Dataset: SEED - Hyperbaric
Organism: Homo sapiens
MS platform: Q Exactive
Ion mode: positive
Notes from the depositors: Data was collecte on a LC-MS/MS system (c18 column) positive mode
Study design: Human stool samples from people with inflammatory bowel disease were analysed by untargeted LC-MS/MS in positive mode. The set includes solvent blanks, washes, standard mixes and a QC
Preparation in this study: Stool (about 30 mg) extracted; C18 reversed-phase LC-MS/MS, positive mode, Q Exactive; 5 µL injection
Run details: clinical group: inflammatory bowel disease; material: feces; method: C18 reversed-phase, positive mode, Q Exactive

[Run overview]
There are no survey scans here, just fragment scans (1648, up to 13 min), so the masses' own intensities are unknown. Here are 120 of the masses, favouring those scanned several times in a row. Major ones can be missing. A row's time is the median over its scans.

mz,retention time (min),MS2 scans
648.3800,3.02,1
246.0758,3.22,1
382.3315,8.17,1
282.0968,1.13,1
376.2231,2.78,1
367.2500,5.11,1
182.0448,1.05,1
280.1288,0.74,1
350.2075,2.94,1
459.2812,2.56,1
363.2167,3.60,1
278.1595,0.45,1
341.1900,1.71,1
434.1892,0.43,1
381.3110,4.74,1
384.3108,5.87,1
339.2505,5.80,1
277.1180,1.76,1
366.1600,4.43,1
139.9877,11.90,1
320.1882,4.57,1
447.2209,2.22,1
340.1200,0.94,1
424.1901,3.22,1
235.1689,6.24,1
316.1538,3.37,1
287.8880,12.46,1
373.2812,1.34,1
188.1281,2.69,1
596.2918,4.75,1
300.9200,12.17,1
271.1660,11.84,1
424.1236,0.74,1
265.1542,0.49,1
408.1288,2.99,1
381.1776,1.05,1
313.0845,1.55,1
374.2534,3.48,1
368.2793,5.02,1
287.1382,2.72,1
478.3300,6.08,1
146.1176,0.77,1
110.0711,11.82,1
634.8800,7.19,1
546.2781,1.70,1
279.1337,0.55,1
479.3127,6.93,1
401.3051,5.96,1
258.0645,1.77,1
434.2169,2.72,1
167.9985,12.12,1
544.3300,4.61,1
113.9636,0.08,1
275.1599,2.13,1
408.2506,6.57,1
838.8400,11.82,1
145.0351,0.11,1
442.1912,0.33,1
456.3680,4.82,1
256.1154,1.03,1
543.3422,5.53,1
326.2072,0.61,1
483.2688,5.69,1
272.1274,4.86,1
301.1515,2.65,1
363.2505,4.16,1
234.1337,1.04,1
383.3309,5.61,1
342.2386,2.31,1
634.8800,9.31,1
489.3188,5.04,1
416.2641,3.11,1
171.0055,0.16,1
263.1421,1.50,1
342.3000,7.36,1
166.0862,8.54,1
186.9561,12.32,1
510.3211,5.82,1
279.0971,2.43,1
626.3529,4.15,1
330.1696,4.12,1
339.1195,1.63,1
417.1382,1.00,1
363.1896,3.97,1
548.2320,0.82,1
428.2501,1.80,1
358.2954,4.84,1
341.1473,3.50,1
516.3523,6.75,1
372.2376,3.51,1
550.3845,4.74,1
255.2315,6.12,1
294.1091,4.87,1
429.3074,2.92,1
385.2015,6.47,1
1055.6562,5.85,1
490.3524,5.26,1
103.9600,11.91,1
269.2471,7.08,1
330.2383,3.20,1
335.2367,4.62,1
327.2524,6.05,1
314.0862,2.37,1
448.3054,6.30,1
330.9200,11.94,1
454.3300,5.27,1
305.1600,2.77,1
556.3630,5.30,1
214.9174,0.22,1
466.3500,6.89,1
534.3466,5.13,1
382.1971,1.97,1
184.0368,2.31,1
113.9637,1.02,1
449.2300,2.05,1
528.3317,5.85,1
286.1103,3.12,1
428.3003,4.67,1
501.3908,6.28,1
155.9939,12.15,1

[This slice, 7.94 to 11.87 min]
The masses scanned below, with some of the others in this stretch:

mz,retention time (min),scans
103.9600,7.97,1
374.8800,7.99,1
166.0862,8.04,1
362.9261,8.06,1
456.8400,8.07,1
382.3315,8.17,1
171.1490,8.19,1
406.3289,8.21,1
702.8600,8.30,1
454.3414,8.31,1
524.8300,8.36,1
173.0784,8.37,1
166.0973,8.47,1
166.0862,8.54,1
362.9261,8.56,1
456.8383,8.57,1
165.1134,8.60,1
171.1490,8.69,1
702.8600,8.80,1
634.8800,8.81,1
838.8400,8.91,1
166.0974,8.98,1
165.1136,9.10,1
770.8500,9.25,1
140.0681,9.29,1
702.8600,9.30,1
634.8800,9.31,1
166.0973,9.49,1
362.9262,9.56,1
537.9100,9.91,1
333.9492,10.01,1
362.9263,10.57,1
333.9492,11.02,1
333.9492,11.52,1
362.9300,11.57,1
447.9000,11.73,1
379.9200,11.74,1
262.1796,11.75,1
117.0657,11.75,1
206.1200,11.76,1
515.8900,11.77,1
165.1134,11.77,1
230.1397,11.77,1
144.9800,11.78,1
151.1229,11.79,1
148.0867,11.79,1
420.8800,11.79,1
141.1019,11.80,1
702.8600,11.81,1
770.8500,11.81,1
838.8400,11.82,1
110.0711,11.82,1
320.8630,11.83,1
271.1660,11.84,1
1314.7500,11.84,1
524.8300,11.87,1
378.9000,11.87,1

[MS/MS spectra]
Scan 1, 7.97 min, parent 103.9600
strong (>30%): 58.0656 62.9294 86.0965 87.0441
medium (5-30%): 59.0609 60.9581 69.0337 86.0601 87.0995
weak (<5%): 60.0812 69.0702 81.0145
No confident match or formula.

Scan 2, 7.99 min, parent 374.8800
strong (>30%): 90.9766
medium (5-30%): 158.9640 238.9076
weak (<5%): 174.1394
Likely inorganic or metal-containing ion.

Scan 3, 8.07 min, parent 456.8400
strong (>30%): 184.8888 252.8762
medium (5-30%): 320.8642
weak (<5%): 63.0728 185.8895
Likely inorganic or metal-containing ion.

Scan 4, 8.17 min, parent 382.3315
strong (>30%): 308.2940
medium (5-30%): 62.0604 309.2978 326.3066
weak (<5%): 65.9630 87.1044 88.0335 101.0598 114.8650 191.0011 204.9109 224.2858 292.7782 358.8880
The ion is C23H44NO3+.
Peaks: m/z 62.0604 C2H8NO+; m/z 308.2940 C20H38NO+; m/z 326.3066 C20H40NO2+

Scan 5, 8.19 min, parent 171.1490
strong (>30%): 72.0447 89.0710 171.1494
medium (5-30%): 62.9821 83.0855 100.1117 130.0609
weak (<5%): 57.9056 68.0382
Ion C9H19N2O+, likely [M+H]+ of C9H18N2O; structure open.
Peaks: m/z 72.0447 C3H6NO+; m/z 83.0855 C6H11+; m/z 89.0710 C3H9N2O+; m/z 100.1117 C6H14N+; m/z 171.1494 precursor

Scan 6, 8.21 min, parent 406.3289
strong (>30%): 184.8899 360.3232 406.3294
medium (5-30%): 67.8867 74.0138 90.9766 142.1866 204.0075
Ion formula probably C23H45NNaO3+. A better scan would help confirm this.
Peaks: m/z 360.3232 C22H43NNaO+; m/z 406.3294 precursor
Ranked candidates for C23H45NO3 [M+Na]+: 11-(dodecanoylamino)undecanoic acid, CCCCCCCCCCCC(=O)NCCCCCCCCCCC(=O)O: 5%; Serinolamide A, CCCCCCCCCCCCCC=CCCC(=O)N(C)C(CO)COC: 3%; something else: 92%

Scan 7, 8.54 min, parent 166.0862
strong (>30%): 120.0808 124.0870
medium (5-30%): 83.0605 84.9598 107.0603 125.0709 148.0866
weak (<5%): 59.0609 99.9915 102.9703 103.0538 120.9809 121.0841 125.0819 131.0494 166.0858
Best structure, with high confidence: Phenylalanine, NC(Cc1ccccc1)C(=O)O (C9H11NO2, [M+H]+). Likely class: Carboxylic acids and derivatives.
Peaks: m/z 120.0808 C8H10N+ phenylalanine immonium; m/z 166.0858 precursor
Ranked candidates for C9H11NO2 [M+H]+: Phenylalanine, NC(Cc1ccccc1)C(=O)O: 90%; something else: 10%

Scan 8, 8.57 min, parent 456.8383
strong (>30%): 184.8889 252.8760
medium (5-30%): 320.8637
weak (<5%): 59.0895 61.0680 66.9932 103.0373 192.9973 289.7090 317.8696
Likely inorganic or metal-containing ion.

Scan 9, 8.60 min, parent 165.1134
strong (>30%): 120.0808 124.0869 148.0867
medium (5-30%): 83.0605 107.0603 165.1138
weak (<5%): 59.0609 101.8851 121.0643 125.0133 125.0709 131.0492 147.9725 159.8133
The ion is C8H13N4+.
Peaks: m/z 83.0605 C4H7N2+; m/z 107.0603 C6H7N2+; m/z 124.0869 C6H10N3+; m/z 148.0867 C8H10N3+; m/z 165.1138 precursor

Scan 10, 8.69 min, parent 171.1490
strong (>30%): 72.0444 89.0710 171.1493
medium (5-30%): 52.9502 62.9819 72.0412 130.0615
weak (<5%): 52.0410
Ion C9H19N2O+, likely [M+H]+ of C9H18N2O; structure open.
Peaks: m/z 72.0444 C3H6NO+; m/z 89.0710 C3H9N2O+; m/z 171.1493 precursor
Ranked candidates for C9H18N2O [M+H]+: 3-Cyclohexyl-1,1-dimethylurea, CN(C)C(=O)NC1CCCCC1: 9%; N-ethyl-4,4,6-trimethyl-1,3-oxazinan-2-imine, CCN=C1NC(C)(C)CC(C)O1: 3%; something else: 88%

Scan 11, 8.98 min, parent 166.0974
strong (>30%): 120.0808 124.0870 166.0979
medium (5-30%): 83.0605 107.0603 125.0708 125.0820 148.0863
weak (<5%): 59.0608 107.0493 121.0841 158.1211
Ion C8H12N3O+, likely [M+H]+ of C8H11N3O; structure open.
Peaks: m/z 83.0605 C4H7N2+; m/z 107.0603 C6H7N2+; m/z 124.0870 C6H10N3+; m/z 125.0708 C6H9N2O+; m/z 148.0863 C8H10N3+; m/z 166.0979 precursor
Ranked candidates for C8H11N3O [M+H]+: N-(2,4-diaminophenyl)acetamide, CC(=O)Nc1ccc(N)cc1N: 11%; something else: 89%

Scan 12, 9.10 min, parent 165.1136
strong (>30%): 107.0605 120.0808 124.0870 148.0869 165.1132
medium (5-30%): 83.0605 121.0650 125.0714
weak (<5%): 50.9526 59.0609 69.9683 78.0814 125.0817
The ion is C8H13N4+.
Peaks: m/z 83.0605 C4H7N2+; m/z 107.0605 C6H7N2+; m/z 124.0870 C6H10N3+; m/z 125.0817 C5H9N4+; m/z 148.0869 C8H10N3+; m/z 165.1132 precursor

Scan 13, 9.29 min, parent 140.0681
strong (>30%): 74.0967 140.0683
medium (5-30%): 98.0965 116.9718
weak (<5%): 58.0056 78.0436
No annotation.

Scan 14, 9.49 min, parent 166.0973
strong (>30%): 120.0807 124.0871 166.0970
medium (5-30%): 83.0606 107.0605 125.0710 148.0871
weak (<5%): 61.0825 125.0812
Ion C8H12N3O+, likely [M+H]+ of C8H11N3O; structure open.
Peaks: m/z 83.0606 C4H7N2+; m/z 107.0605 C6H7N2+; m/z 124.0871 C6H10N3+; m/z 125.0710 C6H9N2O+; m/z 148.0871 C8H10N3+; m/z 166.0970 precursor

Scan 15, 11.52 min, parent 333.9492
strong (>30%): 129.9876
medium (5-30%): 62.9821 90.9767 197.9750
Likely inorganic or metal-containing ion.

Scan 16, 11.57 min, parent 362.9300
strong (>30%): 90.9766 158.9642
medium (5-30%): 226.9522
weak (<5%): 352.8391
Likely salt cluster ion.

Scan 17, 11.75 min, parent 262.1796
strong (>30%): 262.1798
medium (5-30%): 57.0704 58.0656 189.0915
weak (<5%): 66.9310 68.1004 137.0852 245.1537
The ion is C16H24NO2+.
Peaks: m/z 57.0704 C4H9+; m/z 58.0656 C3H8N+; m/z 189.0915 C12H13O2+; m/z 245.1537 C16H21O2+; m/z 262.1798 precursor

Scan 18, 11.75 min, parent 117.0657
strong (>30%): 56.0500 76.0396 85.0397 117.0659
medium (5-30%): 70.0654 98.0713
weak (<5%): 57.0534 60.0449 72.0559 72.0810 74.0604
The ion is C4H9N2O2+.
Peaks: m/z 56.0500 C3H6N+; m/z 76.0396 C2H6NO2+; m/z 85.0397 C3H5N2O+; m/z 117.0659 precursor

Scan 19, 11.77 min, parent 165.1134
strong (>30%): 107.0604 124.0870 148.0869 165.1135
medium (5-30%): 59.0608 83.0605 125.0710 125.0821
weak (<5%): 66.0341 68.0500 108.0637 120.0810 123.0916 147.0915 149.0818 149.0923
The ion is C8H13N4+.
Peaks: m/z 59.0608 C2H7N2+; m/z 66.0341 C4H4N+; m/z 83.0605 C4H7N2+; m/z 107.0604 C6H7N2+; m/z 124.0870 C6H10N3+; m/z 125.0821 C5H9N4+; m/z 148.0869 C8H10N3+; m/z 165.1135 precursor

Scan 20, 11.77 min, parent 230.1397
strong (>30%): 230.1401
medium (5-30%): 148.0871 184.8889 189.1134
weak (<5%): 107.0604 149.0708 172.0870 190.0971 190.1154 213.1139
The ion is C12H16N5+.
Peaks: m/z 107.0604 C6H7N2+; m/z 148.0871 C8H10N3+; m/z 172.0870 C10H10N3+; m/z 189.1134 C10H13N4+; m/z 213.1139 C12H13N4+; m/z 230.1401 precursor

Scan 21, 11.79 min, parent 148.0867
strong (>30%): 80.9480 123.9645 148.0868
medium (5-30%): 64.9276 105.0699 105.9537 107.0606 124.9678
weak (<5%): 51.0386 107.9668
Ion formula probably C8H10N3+.

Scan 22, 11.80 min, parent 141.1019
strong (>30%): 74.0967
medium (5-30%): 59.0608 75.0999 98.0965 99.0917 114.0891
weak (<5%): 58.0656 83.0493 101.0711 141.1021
Ion C7H13N2O+, likely [M+H]+ of C7H12N2O; structure open.
Peaks: m/z 58.0656 C3H8N+; m/z 59.0608 C2H7N2+; m/z 74.0967 C4H12N+; m/z 98.0965 C6H12N+; m/z 99.0917 C5H11N2+; m/z 141.1021 precursor

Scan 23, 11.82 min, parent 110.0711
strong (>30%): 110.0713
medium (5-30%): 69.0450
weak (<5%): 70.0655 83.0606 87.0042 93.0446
The ion is C5H8N3+.
Peaks: m/z 69.0450 C3H5N2+; m/z 70.0655 C4H8N+; m/z 83.0606 C4H7N2+; m/z 93.0446 C5H5N2+; m/z 110.0713 precursor

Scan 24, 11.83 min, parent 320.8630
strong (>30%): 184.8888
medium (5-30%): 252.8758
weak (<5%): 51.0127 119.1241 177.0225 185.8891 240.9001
Likely inorganic or metal-containing ion.

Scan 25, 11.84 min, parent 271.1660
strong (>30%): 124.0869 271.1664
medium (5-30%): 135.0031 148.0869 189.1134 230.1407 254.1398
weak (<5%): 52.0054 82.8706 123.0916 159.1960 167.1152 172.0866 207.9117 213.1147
Ion formula probably C14H19N6+.
Peaks: m/z 123.0916 C7H11N2+; m/z 124.0869 C6H10N3+; m/z 148.0869 C8H10N3+; m/z 172.0866 C10H10N3+; m/z 189.1134 C10H13N4+; m/z 230.1407 C12H16N5+; m/z 254.1398 C14H16N5+; m/z 271.1664 precursor

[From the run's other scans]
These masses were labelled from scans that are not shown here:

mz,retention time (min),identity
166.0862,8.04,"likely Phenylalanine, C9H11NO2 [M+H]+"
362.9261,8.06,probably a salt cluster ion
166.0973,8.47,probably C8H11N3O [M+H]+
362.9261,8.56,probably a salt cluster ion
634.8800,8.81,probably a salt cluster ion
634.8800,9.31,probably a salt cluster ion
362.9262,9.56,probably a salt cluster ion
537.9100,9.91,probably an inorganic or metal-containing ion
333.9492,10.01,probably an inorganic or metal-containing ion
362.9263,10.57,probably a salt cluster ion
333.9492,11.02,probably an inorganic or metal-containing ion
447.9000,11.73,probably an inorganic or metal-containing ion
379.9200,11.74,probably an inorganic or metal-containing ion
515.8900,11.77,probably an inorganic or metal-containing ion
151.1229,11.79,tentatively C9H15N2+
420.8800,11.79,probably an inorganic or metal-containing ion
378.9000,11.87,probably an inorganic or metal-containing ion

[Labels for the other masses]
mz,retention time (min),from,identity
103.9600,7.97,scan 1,not assigned
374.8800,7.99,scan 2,probably an inorganic or metal-containing ion
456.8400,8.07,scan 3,probably an inorganic or metal-containing ion
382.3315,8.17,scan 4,C23H44NO3+
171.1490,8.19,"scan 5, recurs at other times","probably C9H18N2O [M+H]+ (perhaps background, or a peak's tail)"
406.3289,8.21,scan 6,tentatively C23H45NNaO3+
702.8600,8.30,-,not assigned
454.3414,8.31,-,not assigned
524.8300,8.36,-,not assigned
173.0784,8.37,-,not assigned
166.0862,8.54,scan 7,"Phenylalanine, C9H11NO2 [M+H]+"
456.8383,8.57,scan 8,probably an inorganic or metal-containing ion
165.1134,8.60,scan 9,C8H13N4+
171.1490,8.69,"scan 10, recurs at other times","probably C9H18N2O [M+H]+ (perhaps background, or a peak's tail)"
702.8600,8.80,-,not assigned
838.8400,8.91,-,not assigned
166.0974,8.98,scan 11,probably C8H11N3O [M+H]+
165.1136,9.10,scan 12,C8H13N4+
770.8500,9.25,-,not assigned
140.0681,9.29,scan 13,not assigned
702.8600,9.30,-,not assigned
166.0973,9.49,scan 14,probably C8H11N3O [M+H]+
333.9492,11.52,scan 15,probably an inorganic or metal-containing ion
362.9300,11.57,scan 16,probably a salt cluster ion
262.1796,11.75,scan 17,C16H24NO2+
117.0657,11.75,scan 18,C4H9N2O2+
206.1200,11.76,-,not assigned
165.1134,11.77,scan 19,C8H13N4+
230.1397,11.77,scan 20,C12H16N5+
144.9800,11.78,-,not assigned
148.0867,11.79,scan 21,tentatively C8H10N3+
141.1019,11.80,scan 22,probably C7H12N2O [M+H]+
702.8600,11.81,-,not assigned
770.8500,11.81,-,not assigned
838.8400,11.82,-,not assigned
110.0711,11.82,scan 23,C5H8N3+
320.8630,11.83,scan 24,probably an inorganic or metal-containing ion
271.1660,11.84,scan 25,tentatively C14H19N6+
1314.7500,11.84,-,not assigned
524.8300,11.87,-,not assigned